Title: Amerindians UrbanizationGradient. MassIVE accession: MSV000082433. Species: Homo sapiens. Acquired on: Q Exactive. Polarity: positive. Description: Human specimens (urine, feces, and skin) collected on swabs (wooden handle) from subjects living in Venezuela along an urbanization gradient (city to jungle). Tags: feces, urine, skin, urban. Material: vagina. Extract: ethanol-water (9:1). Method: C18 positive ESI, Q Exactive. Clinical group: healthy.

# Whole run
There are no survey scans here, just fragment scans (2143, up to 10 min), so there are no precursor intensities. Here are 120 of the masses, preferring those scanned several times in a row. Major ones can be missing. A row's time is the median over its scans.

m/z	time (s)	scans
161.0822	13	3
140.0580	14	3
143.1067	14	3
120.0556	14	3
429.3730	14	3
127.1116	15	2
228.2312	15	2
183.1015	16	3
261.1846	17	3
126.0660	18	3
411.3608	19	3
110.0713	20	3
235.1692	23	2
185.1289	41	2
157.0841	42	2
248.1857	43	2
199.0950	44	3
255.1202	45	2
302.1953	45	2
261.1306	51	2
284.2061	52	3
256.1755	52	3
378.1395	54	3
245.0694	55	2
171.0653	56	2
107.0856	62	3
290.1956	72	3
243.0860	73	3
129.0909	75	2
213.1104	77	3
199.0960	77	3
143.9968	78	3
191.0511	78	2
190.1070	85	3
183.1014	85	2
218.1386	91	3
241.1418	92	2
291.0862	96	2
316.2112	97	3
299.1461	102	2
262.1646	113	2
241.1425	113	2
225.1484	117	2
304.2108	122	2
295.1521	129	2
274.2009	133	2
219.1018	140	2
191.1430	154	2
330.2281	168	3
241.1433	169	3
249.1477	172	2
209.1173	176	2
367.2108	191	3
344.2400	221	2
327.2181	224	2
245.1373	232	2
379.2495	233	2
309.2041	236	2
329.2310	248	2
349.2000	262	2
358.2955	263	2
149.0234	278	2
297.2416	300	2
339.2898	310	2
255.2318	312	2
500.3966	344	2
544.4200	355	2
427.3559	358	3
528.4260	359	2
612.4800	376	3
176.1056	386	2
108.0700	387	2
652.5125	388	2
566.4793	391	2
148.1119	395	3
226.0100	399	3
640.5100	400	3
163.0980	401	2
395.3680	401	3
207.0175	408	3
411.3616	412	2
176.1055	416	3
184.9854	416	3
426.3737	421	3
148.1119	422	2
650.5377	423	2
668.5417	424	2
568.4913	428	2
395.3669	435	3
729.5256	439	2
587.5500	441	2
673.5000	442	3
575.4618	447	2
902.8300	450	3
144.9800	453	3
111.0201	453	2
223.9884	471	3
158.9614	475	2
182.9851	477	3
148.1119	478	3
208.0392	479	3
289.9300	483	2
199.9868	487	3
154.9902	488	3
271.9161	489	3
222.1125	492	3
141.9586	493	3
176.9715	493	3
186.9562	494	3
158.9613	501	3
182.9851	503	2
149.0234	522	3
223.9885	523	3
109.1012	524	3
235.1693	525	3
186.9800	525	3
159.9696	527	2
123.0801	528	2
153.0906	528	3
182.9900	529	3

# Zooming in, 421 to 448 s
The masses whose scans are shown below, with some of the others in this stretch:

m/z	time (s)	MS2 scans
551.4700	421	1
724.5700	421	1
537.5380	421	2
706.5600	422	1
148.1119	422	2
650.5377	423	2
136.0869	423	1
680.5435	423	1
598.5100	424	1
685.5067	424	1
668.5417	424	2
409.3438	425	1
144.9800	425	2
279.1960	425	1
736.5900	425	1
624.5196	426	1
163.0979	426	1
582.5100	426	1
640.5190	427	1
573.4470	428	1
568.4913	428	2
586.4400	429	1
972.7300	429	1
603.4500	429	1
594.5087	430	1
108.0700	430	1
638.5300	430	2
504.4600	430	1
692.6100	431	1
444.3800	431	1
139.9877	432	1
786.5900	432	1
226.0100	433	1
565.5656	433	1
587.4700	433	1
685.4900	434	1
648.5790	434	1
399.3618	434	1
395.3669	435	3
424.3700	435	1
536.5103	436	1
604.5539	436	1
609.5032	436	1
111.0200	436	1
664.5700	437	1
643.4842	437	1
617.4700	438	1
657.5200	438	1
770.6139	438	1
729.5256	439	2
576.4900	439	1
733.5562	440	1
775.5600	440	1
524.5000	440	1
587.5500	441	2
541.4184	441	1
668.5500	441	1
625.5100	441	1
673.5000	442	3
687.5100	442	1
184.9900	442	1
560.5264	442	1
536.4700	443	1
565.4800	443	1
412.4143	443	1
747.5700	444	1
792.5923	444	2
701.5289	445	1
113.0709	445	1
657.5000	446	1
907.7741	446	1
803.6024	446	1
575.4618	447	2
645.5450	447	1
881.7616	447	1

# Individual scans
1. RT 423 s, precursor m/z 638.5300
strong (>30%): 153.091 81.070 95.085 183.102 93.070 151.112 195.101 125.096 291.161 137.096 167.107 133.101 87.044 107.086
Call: Small ions: 107.086 C8H11+, 95.085 C7H11+, 93.070 C7H9+, 87.044 C4H7O2+, 81.070 C6H9+. No confident formula. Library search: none.

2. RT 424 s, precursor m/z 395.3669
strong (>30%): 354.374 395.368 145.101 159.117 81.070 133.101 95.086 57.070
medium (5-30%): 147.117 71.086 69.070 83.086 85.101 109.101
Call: Ion C29H47+, likely [M+H-2H2O]+ of C29H50O2; structure open. Class: Steroids and steroid derivatives.
Fragment ions: 57.070: C4H9+; 69.070: C5H9+; 71.086: C5H11+; 81.070: C6H9+; 83.086: C6H11+; 85.101: C6H13+; 95.086: C7H11+; 109.101: C8H13+; 145.101: C11H13+; 147.117: C11H15+; 159.117: C12H15+; 395.368: precursor

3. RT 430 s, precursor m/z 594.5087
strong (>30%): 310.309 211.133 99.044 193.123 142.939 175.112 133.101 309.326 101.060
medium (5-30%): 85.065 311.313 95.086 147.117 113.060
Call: Ion formula probably C36H68NO5+. A better scan would help confirm this.
Fragment ions: 85.065: C5H9O+; 95.086: C7H11+; 99.044: C5H7O2+; 101.060: C5H9O2+; 113.060: C6H9O2+; 147.117: C11H15+; 175.112: C12H15O+; 193.123: C12H17O2+; 211.133: C12H19O3+

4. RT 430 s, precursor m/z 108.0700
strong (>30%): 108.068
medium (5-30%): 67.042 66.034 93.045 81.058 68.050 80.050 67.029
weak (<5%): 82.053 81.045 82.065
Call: Small ions: 93.045 C5H5N2+, 81.045 C4H5N2+, 80.050 C5H6N+, 68.050 C4H6N+, 67.029 C3H3N2+, 66.034 C4H4N+. No confident formula. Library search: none.

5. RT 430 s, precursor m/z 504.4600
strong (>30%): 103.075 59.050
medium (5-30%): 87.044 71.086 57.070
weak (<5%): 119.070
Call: Ranked ion formulas (unconfirmed): C29H62NO5+, score 0.53. If right, neutral C29H58O5, [M+NH4]+. Under C29H62NO5+: fragment formulas: 119.070 C5H11O3+, 103.075 C5H11O2+, 87.044 C4H7O2+, 71.086 C5H11+, 59.050 C3H7O+, 57.070 C4H9+. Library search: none.

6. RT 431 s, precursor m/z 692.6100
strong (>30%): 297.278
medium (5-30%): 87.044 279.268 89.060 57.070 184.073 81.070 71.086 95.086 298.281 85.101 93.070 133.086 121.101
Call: Small ions: 95.086 C7H11+, 93.070 C7H9+, 89.060 C4H9O2+, 87.044 C4H7O2+, 85.101 C6H13+, 81.070 C6H9+, 71.086 C5H11+, 57.070 C4H9+. Ranked ion formulas (unconfirmed): C43H83NO3P+, score 0.10. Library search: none.

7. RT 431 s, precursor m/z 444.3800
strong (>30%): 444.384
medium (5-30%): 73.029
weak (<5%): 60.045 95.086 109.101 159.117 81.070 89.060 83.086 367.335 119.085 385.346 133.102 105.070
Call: Small ions: 159.117 C12H15+, 119.085 C9H11+, 109.101 C8H13+, 105.070 C8H9+, 95.086 C7H11+, 89.060 C4H9O2+, 83.086 C6H11+, 81.070 C6H9+, 73.029 C3H5O2+, 60.045 C2H6NO+. Often a marker: 89.060 (polyethylene glycol unit); isomers are possible. No confident formula. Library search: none.

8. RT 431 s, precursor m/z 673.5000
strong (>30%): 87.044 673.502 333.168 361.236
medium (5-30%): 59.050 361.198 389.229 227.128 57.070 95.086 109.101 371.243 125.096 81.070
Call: Small ions: 109.101 C8H13+, 95.086 C7H11+, 87.044 C4H7O2+, 81.070 C6H9+, 59.050 C3H7O+, 57.070 C4H9+. Ranked ion formulas (unconfirmed): C39H70NaO7+, score 0.12. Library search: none.

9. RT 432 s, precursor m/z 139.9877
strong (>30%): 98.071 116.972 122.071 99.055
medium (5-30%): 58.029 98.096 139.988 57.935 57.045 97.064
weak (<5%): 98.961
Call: Reads as inorganic or metal-containing ion. A better scan would help confirm this.

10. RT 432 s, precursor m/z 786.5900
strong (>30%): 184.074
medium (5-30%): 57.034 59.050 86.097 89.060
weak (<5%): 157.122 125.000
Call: Small ions: 89.060 C4H9O2+, 86.097 C5H12N+, 59.050 C3H7O+, 57.034 C3H5O+. No confident formula. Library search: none.

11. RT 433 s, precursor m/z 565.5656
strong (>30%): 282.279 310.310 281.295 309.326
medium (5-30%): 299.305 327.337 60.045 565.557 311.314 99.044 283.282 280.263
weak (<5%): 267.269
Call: [M+H]+ of C36H72N2O2; probably N-[2-(hexadecanoylamino)ethyl]octadecanamide, CCCCCCCCCCCCCCCCCC(=O)NCCNC(=O)CCCCCCCCCCCCCCC or a near isomer. Class: Fatty Acyls.
Fragment ions: 60.045: C2H6NO+; 99.044: C5H7O2+; 267.269: C18H35O+; 280.263: C18H34NO+; 281.295: C18H37N2+; 282.279: C18H36NO+; 299.305: C18H39N2O+; 309.326: C20H41N2+; 310.310: C20H40NO+; 327.337: C20H43N2O+

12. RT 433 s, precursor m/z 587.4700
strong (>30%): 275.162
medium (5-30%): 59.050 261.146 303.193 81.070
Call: Small ions: 81.070 C6H9+, 59.050 C3H7O+. No confident formula. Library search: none.

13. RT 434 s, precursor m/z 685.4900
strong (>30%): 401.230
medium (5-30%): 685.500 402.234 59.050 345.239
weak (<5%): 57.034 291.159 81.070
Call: Small ions: 59.050 C3H7O+. Ranked ion formulas (unconfirmed): C37H70N2O7P+, score 0.10. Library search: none.

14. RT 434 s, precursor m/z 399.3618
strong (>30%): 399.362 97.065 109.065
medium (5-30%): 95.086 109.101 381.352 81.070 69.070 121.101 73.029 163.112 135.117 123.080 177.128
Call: Tentatively campest-4-en-3-one, CC(C)C(C)CCC(C)C1CCC2C3CCC4=CC(=O)CCC4(C)C3CCC12C (C28H46O, [M+H]+). Class: Steroids and steroid derivatives.
Candidates for C28H46O [M+H]+, with the chance of each: campest-4-en-3-one, CC(C)C(C)CCC(C)C1CCC2C3CCC4=CC(=O)CCC4(C)C3CCC12C, p=0.67; CCC(C)CCCC(C)C1CCC2C3CCC4=CC(=O)CCC4(C)C3CCC12C, p=0.03; none of these, p=0.30
Fragment ions: 69.070: C5H9+; 81.070: C6H9+; 95.086: C7H11+; 97.065: C6H9O+; 109.065: C7H9O+; 109.101: C8H13+; 163.112: C11H15O+; 177.128: C12H17O+; 381.352: C28H45+ loss of H2O; 399.362: precursor

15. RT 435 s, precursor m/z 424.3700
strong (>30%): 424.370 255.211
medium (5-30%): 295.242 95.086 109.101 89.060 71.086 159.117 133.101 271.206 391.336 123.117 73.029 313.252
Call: Small ions: 159.117 C12H15+, 123.117 C9H15+, 109.101 C8H13+, 95.086 C7H11+, 89.060 C4H9O2+, 73.029 C3H5O2+, 71.086 C5H11+. Often a marker: 89.060 (polyethylene glycol unit); isomers are possible. No confident formula. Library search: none.

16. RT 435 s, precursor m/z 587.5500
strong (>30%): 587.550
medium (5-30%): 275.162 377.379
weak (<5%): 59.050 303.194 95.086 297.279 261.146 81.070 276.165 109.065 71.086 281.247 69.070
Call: Ion formula probably C36H72N2NaO2+. This ion alone may not settle the call.

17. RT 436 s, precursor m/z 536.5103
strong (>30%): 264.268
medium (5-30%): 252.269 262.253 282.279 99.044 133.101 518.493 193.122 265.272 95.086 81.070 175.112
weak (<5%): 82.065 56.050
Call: Small ions: 95.086 C7H11+, 81.070 C6H9+. No confident formula. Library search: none.

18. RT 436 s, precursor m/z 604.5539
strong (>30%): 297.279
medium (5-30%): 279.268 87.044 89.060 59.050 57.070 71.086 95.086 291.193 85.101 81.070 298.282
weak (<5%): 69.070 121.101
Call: Small ions: 95.086 C7H11+, 89.060 C4H9O2+, 87.044 C4H7O2+, 85.101 C6H13+, 81.070 C6H9+, 71.086 C5H11+, 59.050 C3H7O+, 57.070 C4H9+. No confident formula. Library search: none.

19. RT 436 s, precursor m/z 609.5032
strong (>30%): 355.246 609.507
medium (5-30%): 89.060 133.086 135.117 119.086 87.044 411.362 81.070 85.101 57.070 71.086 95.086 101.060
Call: Small ions: 119.086 C9H11+, 101.060 C5H9O2+, 95.086 C7H11+, 89.060 C4H9O2+, 87.044 C4H7O2+, 85.101 C6H13+, 81.070 C6H9+, 71.086 C5H11+, 57.070 C4H9+. Often a marker: 89.060 (polyethylene glycol unit); isomers are possible. No confident formula. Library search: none.

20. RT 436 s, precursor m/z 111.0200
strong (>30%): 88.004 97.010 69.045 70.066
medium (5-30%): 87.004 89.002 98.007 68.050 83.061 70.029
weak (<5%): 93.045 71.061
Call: No confident formula. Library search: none.

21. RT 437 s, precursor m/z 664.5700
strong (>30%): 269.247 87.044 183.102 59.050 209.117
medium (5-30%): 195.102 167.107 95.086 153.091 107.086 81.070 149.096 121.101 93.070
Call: Small ions: 107.086 C8H11+, 95.086 C7H11+, 93.070 C7H9+, 87.044 C4H7O2+, 81.070 C6H9+, 59.050 C3H7O+. Ranked ion formulas (unconfirmed): C44H74NO3+, score 0.22. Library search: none.

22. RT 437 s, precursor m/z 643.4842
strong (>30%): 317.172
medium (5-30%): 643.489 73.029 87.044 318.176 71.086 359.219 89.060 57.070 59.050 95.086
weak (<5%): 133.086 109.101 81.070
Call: Small ions: 95.086 C7H11+, 89.060 C4H9O2+, 87.044 C4H7O2+, 73.029 C3H5O2+, 71.086 C5H11+, 59.050 C3H7O+, 57.070 C4H9+. No confident formula. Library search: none.

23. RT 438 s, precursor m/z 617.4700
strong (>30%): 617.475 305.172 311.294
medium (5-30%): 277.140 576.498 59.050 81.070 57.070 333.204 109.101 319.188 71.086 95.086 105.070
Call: Small ions: 109.101 C8H13+, 105.070 C8H9+, 95.086 C7H11+, 81.070 C6H9+, 71.086 C5H11+, 59.050 C3H7O+, 57.070 C4H9+. No confident formula. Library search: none.

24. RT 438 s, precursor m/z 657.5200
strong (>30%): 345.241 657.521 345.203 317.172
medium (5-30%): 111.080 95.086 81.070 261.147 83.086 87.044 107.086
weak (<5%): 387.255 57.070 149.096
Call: Small ions: 107.086 C8H11+, 95.086 C7H11+, 87.044 C4H7O2+, 83.086 C6H11+, 81.070 C6H9+. No confident formula. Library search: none.

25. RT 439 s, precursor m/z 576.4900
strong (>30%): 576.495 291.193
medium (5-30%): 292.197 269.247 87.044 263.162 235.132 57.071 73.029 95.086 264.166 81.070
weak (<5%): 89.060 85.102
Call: Small ions: 95.086 C7H11+, 89.060 C4H9O2+, 87.044 C4H7O2+, 81.070 C6H9+, 73.029 C3H5O2+, 57.071 C4H9+. No confident formula. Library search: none.

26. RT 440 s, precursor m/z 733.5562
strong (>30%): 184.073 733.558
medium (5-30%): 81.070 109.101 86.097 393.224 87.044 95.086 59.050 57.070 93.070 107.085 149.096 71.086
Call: Small ions: 109.101 C8H13+, 107.085 C8H11+, 95.086 C7H11+, 93.070 C7H9+, 87.044 C4H7O2+, 86.097 C5H12N+, 81.070 C6H9+, 71.086 C5H11+, 59.050 C3H7O+, 57.070 C4H9+. No confident formula. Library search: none.

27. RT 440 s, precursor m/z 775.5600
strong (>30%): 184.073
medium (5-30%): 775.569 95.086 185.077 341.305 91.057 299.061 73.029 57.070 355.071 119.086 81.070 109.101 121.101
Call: Small ions: 119.086 C9H11+, 109.101 C8H13+, 95.086 C7H11+, 81.070 C6H9+, 73.029 C3H5O2+, 57.070 C4H9+. No confident formula. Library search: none.

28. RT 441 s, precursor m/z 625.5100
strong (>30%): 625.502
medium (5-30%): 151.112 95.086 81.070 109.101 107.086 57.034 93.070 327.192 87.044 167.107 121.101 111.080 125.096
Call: Small ions: 109.101 C8H13+, 107.086 C8H11+, 95.086 C7H11+, 93.070 C7H9+, 87.044 C4H7O2+, 81.070 C6H9+, 57.034 C3H5O+. No confident formula. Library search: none.

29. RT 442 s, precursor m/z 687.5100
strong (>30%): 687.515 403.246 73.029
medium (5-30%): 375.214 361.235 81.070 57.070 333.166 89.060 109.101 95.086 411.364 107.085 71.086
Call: Small ions: 109.101 C8H13+, 107.085 C8H11+, 95.086 C7H11+, 89.060 C4H9O2+, 81.070 C6H9+, 73.029 C3H5O2+, 71.086 C5H11+, 57.070 C4H9+. Often a marker: 89.060 (polyethylene glycol unit); isomers are possible. No confident formula. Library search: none.

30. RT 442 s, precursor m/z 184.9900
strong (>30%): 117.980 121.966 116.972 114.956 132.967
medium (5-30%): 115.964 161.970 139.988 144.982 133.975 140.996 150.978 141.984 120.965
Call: Reads as inorganic or metal-containing ion.

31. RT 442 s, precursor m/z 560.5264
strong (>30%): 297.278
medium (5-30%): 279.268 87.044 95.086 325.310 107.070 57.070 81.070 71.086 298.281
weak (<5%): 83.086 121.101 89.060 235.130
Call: Small ions: 107.070 C4H11O3+, 95.086 C7H11+, 87.044 C4H7O2+, 81.070 C6H9+, 71.086 C5H11+, 57.070 C4H9+. Ranked ion formulas (unconfirmed): C33H70NO5+, score 0.22. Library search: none.

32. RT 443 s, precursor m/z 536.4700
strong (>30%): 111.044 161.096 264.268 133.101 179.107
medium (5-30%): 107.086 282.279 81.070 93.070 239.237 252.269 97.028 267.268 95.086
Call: Ion formula probably C33H62NO4+.
Fragment ions: 81.070: C6H9+; 93.070: C7H9+; 95.086: C7H11+; 97.028: C5H5O2+; 107.086: C8H11+; 111.044: C6H7O2+; 161.096: C11H13O+; 179.107: C11H15O2+; 239.237: C16H31O+; 252.269: C17H34N+; 264.268: C18H34N+; 267.268: C18H35O+; 282.279: C18H36NO+

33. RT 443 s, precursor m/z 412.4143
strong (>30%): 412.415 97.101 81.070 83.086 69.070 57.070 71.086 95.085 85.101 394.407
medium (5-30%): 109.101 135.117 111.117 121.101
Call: Ion formula probably C26H54NO2+.
Fragment ions: 57.070: C4H9+; 69.070: C5H9+; 71.086: C5H11+; 81.070: C6H9+; 83.086: C6H11+; 85.101: C6H13+; 95.085: C7H11+; 97.101: C7H13+; 109.101: C8H13+; 111.117: C8H15+; 394.407: C26H52NO+ loss of H2O; 412.415: precursor

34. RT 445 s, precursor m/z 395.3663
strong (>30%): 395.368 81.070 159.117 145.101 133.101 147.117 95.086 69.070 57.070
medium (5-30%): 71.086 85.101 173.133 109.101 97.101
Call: Ion C29H47+, likely [M+H-2H2O]+ of C29H50O2; structure open. Class: Steroids and steroid derivatives.
Fragment ions: 57.070: C4H9+; 69.070: C5H9+; 71.086: C5H11+; 81.070: C6H9+; 85.101: C6H13+; 95.086: C7H11+; 97.101: C7H13+; 109.101: C8H13+; 145.101: C11H13+; 147.117: C11H15+; 159.117: C12H15+; 173.133: C13H17+; 395.368: precursor

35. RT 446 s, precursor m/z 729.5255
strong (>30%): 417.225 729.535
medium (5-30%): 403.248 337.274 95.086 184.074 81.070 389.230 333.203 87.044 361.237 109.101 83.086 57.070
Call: Small ions: 109.101 C8H13+, 95.086 C7H11+, 87.044 C4H7O2+, 83.086 C6H11+, 81.070 C6H9+, 57.070 C4H9+. No confident formula. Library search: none.

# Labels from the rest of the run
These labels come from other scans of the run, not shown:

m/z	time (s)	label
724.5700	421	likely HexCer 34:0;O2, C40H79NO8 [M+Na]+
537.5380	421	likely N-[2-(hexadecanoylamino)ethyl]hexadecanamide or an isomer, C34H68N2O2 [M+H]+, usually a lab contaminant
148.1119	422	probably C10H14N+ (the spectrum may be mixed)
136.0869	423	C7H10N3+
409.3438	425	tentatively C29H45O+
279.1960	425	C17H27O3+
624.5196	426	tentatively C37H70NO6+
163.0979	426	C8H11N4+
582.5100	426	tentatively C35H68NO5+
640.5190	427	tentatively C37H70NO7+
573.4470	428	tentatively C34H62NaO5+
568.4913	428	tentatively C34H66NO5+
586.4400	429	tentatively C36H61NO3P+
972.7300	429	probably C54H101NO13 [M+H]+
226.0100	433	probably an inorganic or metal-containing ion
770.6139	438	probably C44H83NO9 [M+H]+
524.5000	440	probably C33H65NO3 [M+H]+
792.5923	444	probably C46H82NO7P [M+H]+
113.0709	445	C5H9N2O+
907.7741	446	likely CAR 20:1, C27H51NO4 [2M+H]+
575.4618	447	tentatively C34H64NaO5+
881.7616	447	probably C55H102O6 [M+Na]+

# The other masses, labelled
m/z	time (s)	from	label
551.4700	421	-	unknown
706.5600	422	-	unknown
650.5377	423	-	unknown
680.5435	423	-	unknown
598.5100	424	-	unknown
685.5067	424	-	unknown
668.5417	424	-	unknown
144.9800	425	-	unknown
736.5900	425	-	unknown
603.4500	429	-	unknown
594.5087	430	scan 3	tentatively C36H68NO5+
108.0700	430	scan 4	unknown
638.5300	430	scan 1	unknown
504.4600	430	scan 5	unknown
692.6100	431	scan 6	unknown
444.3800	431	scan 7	unknown
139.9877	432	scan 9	probably an inorganic or metal-containing ion
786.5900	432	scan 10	unknown
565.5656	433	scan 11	likely N-[2-(hexadecanoylamino)ethyl]octadecanamide or an isomer, C36H72N2O2 [M+H]+, usually a lab contaminant
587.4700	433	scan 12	unknown
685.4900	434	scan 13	unknown
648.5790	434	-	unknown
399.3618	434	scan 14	tentatively campest-4-en-3-one, C28H46O [M+H]+
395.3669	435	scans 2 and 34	probably C29H50O2 [M+H-2H2O]+
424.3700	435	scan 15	unknown
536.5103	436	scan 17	unknown
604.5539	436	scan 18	unknown
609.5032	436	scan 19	unknown
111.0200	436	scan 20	unknown
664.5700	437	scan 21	unknown
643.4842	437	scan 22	unknown
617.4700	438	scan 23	unknown
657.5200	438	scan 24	unknown
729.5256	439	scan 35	unknown
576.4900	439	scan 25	unknown
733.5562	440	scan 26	unknown
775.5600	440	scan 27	unknown
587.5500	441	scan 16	tentatively C36H72N2NaO2+
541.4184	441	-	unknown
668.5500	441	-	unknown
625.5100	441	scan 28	unknown
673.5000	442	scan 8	unknown
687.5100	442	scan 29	unknown
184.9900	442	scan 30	probably an inorganic or metal-containing ion
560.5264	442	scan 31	unknown
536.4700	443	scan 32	tentatively C33H62NO4+
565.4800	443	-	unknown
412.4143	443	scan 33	tentatively C26H54NO2+
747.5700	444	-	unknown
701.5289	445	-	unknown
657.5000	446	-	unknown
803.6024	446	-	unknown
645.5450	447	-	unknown